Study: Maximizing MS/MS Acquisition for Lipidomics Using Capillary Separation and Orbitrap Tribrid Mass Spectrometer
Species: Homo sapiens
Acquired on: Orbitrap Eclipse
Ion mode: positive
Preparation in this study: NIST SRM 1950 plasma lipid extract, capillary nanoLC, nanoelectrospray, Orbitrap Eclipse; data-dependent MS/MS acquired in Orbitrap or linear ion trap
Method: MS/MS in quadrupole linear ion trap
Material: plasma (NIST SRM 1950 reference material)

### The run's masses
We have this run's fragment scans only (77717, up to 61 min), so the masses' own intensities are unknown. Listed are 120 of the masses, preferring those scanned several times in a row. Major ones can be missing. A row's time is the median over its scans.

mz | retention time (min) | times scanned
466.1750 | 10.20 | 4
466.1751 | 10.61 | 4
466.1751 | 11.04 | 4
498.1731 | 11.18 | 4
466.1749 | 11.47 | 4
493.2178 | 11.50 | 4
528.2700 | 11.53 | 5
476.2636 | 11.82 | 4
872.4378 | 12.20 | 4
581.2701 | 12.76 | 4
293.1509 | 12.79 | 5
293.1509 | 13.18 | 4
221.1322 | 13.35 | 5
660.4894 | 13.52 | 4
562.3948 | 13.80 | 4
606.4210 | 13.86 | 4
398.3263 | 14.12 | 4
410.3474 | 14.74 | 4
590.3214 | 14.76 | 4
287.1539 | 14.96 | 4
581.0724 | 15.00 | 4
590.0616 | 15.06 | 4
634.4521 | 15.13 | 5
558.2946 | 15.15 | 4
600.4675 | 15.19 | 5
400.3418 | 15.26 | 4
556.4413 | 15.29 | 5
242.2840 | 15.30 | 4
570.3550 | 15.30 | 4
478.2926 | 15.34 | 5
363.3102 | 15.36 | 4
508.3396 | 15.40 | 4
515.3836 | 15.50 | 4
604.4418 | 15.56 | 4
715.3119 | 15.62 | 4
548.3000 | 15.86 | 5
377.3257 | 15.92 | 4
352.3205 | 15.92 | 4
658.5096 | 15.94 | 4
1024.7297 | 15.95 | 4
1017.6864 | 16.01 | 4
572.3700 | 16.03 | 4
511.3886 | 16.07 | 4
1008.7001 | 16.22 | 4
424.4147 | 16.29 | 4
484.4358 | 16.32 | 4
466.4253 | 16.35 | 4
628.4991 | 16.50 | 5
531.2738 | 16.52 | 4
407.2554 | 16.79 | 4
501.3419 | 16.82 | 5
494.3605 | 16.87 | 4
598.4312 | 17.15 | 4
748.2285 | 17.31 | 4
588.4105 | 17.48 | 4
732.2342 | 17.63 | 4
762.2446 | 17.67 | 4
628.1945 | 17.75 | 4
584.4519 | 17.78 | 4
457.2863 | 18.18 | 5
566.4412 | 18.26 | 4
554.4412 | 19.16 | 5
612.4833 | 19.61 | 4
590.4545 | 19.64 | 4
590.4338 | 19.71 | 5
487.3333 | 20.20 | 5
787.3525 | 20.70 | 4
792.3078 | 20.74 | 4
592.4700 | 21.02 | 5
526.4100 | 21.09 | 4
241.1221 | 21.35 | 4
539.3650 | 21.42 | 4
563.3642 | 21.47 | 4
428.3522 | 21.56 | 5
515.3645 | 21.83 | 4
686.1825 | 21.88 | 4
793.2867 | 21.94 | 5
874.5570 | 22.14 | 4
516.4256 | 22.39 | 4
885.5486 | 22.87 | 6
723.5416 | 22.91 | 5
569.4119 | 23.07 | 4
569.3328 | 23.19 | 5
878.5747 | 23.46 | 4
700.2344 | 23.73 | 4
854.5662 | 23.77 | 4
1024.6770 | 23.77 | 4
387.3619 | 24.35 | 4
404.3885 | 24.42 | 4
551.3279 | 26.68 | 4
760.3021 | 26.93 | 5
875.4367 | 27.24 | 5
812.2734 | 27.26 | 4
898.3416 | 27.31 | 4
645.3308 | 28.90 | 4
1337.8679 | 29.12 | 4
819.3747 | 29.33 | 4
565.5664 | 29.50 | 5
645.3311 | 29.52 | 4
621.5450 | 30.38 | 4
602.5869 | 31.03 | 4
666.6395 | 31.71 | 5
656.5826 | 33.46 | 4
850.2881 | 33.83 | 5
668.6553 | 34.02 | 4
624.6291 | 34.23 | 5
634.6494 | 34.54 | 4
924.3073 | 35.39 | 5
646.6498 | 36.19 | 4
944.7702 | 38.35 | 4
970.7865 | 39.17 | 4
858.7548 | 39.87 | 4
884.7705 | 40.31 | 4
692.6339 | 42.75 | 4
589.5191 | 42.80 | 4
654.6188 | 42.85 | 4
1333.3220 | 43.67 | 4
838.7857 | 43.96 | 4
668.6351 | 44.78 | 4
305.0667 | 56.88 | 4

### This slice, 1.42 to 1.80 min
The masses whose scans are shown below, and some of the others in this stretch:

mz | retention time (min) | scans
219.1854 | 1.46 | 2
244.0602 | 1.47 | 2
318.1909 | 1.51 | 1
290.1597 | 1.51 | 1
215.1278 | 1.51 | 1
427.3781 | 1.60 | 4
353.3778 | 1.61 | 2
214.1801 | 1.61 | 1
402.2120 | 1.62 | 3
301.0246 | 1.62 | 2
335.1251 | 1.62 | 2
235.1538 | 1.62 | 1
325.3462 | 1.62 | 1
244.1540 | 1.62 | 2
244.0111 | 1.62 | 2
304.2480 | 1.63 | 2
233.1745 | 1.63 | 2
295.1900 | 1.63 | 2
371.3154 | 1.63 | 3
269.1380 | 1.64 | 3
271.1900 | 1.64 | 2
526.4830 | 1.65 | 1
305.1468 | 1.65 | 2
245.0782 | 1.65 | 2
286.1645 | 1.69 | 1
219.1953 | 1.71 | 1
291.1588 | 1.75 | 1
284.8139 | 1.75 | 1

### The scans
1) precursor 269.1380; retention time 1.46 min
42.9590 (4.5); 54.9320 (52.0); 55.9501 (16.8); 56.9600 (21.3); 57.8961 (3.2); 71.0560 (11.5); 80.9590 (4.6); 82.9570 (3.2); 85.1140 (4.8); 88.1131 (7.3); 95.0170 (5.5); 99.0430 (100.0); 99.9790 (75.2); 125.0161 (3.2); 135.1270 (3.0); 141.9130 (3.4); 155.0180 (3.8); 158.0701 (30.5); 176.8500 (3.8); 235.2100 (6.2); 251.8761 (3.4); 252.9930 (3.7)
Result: Best ion formula, uncertain: C14H21O5+. Confidence 0.54.
Peaks:
  99.0430 C5H7O2+
  99.9790 C3O4+•

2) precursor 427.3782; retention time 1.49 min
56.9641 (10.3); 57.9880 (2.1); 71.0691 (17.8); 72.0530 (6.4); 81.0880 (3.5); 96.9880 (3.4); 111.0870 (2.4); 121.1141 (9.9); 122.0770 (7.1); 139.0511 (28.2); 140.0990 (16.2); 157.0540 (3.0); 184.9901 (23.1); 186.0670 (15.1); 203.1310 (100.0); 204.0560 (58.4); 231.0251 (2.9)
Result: The ion is C26H51O4+. A better scan would help confirm this. Much of the strong signal is not assigned to this ion.

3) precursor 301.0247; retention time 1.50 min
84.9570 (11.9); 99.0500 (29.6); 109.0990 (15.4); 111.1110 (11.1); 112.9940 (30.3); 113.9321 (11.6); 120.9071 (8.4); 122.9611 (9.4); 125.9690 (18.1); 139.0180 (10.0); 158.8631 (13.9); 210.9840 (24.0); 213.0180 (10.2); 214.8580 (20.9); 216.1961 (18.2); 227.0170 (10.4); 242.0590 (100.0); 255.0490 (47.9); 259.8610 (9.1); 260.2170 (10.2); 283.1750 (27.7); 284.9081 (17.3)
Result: Formula: undetermined. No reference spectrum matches.

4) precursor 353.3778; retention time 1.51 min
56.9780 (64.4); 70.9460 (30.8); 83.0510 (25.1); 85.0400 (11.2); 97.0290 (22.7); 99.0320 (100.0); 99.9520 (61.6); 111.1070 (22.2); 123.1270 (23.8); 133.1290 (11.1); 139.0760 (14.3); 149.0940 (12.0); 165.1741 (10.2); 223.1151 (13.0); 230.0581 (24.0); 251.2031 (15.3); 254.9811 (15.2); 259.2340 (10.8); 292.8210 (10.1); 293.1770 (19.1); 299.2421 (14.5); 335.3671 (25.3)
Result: Mass differences fit H2O to 335.3671. Formula: undetermined. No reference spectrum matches.

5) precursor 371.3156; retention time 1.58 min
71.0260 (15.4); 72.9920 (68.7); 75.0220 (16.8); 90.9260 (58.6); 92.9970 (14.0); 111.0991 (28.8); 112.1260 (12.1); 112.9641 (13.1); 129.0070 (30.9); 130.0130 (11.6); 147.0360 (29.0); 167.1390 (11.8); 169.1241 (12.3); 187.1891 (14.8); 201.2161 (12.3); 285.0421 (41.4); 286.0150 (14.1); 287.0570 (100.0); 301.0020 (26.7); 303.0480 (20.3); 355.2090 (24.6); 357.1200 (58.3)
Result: Best ion formula, uncertain: C22H43O4+. Much of the strong signal is not assigned to this ion.

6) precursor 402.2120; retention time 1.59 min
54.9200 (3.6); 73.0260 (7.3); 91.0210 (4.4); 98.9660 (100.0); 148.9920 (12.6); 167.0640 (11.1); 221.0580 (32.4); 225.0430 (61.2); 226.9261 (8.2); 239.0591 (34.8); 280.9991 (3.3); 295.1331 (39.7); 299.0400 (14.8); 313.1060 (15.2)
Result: Reads as siloxane background ion. A better scan would help confirm this. Confidence 0.93.

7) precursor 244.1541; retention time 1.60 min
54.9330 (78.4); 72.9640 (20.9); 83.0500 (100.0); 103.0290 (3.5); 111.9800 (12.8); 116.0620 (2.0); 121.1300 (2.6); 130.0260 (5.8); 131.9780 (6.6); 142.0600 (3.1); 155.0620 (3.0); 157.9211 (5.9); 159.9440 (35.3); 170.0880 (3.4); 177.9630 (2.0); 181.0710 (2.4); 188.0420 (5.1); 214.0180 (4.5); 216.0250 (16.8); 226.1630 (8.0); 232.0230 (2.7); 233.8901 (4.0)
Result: The ion is C12H22NO4+. A better scan would help confirm this. Much of the strong signal is not assigned to this ion.

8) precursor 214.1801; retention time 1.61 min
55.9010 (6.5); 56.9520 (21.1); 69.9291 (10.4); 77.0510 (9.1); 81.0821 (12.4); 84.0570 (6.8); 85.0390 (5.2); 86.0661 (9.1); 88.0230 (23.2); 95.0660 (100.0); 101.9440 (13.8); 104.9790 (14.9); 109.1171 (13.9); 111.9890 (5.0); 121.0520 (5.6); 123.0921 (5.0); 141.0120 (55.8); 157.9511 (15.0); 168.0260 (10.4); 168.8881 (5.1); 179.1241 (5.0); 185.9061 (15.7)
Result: Best ion formula, uncertain: C12H24NO2+. Much of the strong signal is not assigned to this ion.

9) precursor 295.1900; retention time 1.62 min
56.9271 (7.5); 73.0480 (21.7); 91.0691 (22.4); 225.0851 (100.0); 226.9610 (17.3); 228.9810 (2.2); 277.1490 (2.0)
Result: Reads as siloxane background ion. A better scan would help confirm this. Confidence 0.93.

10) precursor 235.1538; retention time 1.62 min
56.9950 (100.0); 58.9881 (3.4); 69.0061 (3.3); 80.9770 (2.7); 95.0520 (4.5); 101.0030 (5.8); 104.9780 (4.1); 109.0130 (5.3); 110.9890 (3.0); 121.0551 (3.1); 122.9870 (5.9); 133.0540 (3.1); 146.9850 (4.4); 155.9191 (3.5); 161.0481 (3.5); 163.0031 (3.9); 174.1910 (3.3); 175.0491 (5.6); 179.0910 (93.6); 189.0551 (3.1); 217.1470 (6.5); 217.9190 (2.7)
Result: Best ion formula, uncertain: C11H23O5+.

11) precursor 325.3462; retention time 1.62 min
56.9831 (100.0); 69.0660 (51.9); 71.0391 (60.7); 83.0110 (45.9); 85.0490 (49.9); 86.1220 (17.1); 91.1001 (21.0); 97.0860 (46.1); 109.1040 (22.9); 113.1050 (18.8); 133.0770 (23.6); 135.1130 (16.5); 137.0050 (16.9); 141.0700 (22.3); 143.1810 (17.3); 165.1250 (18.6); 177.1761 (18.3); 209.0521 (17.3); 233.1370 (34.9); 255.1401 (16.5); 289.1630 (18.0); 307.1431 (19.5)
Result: Formula: undetermined. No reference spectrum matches.

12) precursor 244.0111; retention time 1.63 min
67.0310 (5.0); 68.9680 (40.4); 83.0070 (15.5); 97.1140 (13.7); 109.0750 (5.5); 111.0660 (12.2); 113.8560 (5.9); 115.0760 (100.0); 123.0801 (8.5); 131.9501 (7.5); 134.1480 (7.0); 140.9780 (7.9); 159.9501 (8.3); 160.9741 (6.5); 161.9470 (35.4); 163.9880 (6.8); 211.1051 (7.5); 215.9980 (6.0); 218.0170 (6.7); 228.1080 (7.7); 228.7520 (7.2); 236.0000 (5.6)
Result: Formula: undetermined. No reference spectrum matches.

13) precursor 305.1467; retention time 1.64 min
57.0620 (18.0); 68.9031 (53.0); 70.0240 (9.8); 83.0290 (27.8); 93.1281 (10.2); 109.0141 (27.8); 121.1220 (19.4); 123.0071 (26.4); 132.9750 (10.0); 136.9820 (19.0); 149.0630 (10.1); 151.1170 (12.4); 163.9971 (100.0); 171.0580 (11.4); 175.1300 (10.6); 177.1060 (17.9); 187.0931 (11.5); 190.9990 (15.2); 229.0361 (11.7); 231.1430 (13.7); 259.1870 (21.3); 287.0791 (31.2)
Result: Best ion formula, uncertain: C14H22N2NaO4+. Another ion of the same compound would help confirm this.

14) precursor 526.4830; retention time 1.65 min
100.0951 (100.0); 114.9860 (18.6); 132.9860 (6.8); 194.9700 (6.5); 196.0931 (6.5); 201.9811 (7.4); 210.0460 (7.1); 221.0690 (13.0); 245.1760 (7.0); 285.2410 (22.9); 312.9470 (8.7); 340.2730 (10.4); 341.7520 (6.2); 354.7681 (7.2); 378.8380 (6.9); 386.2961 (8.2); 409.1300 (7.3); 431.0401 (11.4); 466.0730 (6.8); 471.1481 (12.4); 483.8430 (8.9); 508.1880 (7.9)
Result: Best ion formula, uncertain: C32H64NO4+. Much of the strong signal is not assigned to this ion.

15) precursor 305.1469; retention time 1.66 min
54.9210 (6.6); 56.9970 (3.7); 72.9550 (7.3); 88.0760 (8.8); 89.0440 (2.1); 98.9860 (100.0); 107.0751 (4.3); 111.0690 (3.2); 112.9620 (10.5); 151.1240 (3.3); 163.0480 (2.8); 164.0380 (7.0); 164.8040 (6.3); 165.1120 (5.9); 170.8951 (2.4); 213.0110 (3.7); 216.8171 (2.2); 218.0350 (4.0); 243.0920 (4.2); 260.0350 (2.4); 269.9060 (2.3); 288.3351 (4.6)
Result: Best ion formula, uncertain: C14H22N2NaO4+. Another ion of the same compound would help confirm this. Much of the strong signal is not assigned to this ion.

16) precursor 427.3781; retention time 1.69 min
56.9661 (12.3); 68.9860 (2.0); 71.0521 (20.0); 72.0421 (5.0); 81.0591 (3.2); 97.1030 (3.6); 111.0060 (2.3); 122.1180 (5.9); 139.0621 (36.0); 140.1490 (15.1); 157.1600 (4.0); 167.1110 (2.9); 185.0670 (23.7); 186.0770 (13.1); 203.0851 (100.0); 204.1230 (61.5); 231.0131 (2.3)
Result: The ion is C26H51O4+. A better scan would help confirm this. Much of the strong signal is not assigned to this ion.

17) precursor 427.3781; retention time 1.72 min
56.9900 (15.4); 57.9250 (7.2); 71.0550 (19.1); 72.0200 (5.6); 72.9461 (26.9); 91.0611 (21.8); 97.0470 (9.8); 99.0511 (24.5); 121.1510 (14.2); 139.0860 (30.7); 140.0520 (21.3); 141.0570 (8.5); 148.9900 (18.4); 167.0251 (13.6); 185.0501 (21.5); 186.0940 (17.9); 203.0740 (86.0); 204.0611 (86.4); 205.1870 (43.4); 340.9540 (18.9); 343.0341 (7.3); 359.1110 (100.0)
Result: The ion is C26H51O4+. A better scan would help confirm this. Much of the strong signal is not assigned to this ion.

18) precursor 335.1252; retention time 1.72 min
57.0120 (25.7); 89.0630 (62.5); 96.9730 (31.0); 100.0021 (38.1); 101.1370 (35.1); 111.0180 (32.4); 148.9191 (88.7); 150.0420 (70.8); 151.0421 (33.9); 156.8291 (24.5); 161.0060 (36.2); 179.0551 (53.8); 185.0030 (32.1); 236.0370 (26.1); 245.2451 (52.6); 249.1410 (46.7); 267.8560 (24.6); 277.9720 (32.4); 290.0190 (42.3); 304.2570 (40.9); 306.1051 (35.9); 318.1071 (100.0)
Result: Formula: undetermined. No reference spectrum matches.

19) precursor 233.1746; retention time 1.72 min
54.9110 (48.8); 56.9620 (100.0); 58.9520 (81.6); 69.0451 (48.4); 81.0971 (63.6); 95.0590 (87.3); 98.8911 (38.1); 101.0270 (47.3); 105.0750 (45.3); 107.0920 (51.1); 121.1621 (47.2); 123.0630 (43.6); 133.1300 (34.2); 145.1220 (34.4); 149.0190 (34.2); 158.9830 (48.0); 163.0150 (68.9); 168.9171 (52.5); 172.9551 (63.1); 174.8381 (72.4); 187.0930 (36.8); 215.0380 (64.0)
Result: Formula: undetermined. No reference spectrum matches.

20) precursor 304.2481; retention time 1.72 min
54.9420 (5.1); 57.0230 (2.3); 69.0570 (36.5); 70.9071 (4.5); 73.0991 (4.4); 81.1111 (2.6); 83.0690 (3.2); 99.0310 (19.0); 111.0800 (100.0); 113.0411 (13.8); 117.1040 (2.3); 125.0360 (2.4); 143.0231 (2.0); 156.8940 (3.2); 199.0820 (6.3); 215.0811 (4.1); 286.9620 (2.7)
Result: Formula candidates: C16H34NO4+, score 0.41. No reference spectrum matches.

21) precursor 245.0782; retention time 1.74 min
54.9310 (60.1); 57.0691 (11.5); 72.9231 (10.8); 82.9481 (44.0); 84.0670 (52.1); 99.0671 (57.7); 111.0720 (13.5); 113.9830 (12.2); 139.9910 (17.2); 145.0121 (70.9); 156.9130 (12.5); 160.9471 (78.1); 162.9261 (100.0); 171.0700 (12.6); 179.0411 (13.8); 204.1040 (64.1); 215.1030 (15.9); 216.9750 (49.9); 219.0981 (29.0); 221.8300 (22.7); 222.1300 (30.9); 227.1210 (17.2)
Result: Best ion formula, uncertain: C12H14NaO4+. A better scan would help confirm this. Much of the strong signal is not assigned to this ion.

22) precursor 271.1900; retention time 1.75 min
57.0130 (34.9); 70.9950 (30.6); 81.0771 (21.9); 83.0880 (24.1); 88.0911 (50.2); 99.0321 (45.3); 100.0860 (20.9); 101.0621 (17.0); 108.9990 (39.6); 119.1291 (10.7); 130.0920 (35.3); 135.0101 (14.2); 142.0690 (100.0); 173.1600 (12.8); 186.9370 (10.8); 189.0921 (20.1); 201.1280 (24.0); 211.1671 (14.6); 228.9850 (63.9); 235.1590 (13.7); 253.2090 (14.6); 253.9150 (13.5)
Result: Formula: undetermined. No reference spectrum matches.

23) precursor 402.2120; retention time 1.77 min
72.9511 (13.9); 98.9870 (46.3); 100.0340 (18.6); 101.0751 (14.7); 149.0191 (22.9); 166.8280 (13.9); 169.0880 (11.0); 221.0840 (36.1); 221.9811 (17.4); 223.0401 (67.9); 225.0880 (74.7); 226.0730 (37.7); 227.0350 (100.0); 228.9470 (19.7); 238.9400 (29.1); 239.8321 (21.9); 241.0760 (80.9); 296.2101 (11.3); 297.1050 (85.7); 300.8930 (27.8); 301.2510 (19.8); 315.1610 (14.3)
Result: Reads as siloxane background ion. A better scan would help confirm this. Confidence 0.93.

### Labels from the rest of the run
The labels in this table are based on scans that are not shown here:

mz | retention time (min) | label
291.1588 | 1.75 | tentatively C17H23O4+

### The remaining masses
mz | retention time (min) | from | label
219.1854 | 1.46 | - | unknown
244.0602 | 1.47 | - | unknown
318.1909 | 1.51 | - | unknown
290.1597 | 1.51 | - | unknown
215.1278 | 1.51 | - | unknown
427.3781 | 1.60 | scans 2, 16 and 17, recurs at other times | probably C26H51O4+ (the spectrum may be mixed) (perhaps background, or a peak's tail)
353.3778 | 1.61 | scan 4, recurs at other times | unknown (perhaps background, or a peak's tail)
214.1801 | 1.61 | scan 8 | tentatively C12H24NO2+ (the spectrum may be mixed)
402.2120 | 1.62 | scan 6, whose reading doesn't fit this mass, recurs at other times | unknown (perhaps background, or a peak's tail)
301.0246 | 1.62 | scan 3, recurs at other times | unknown (perhaps background, or a peak's tail)
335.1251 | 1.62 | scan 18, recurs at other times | unknown (perhaps background, or a peak's tail)
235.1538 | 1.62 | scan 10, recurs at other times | tentatively C11H23O5+ (perhaps background, or a peak's tail)
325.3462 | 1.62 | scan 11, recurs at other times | unknown (perhaps background, or a peak's tail)
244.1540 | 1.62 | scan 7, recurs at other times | probably C12H22NO4+ (the spectrum may be mixed) (perhaps background, or a peak's tail)
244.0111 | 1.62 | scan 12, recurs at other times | unknown (perhaps background, or a peak's tail)
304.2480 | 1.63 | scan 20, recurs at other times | unknown (perhaps background, or a peak's tail)
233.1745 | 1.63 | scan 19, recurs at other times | unknown (perhaps background, or a peak's tail)
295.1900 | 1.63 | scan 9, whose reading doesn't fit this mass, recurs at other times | unknown (perhaps background, or a peak's tail)
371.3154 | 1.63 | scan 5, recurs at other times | tentatively C22H43O4+ (the spectrum may be mixed) (perhaps background, or a peak's tail)
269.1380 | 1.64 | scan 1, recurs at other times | tentatively C14H21O5+ (perhaps background, or a peak's tail)
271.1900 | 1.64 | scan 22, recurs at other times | unknown (perhaps background, or a peak's tail)
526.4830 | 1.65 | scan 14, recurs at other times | tentatively C32H64NO4+ (the spectrum may be mixed) (perhaps background, or a peak's tail)
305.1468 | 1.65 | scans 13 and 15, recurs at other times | tentatively C14H22N2NaO4+ (perhaps background, or a peak's tail)
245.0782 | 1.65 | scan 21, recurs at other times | tentatively C12H14NaO4+ (the spectrum may be mixed) (perhaps background, or a peak's tail)
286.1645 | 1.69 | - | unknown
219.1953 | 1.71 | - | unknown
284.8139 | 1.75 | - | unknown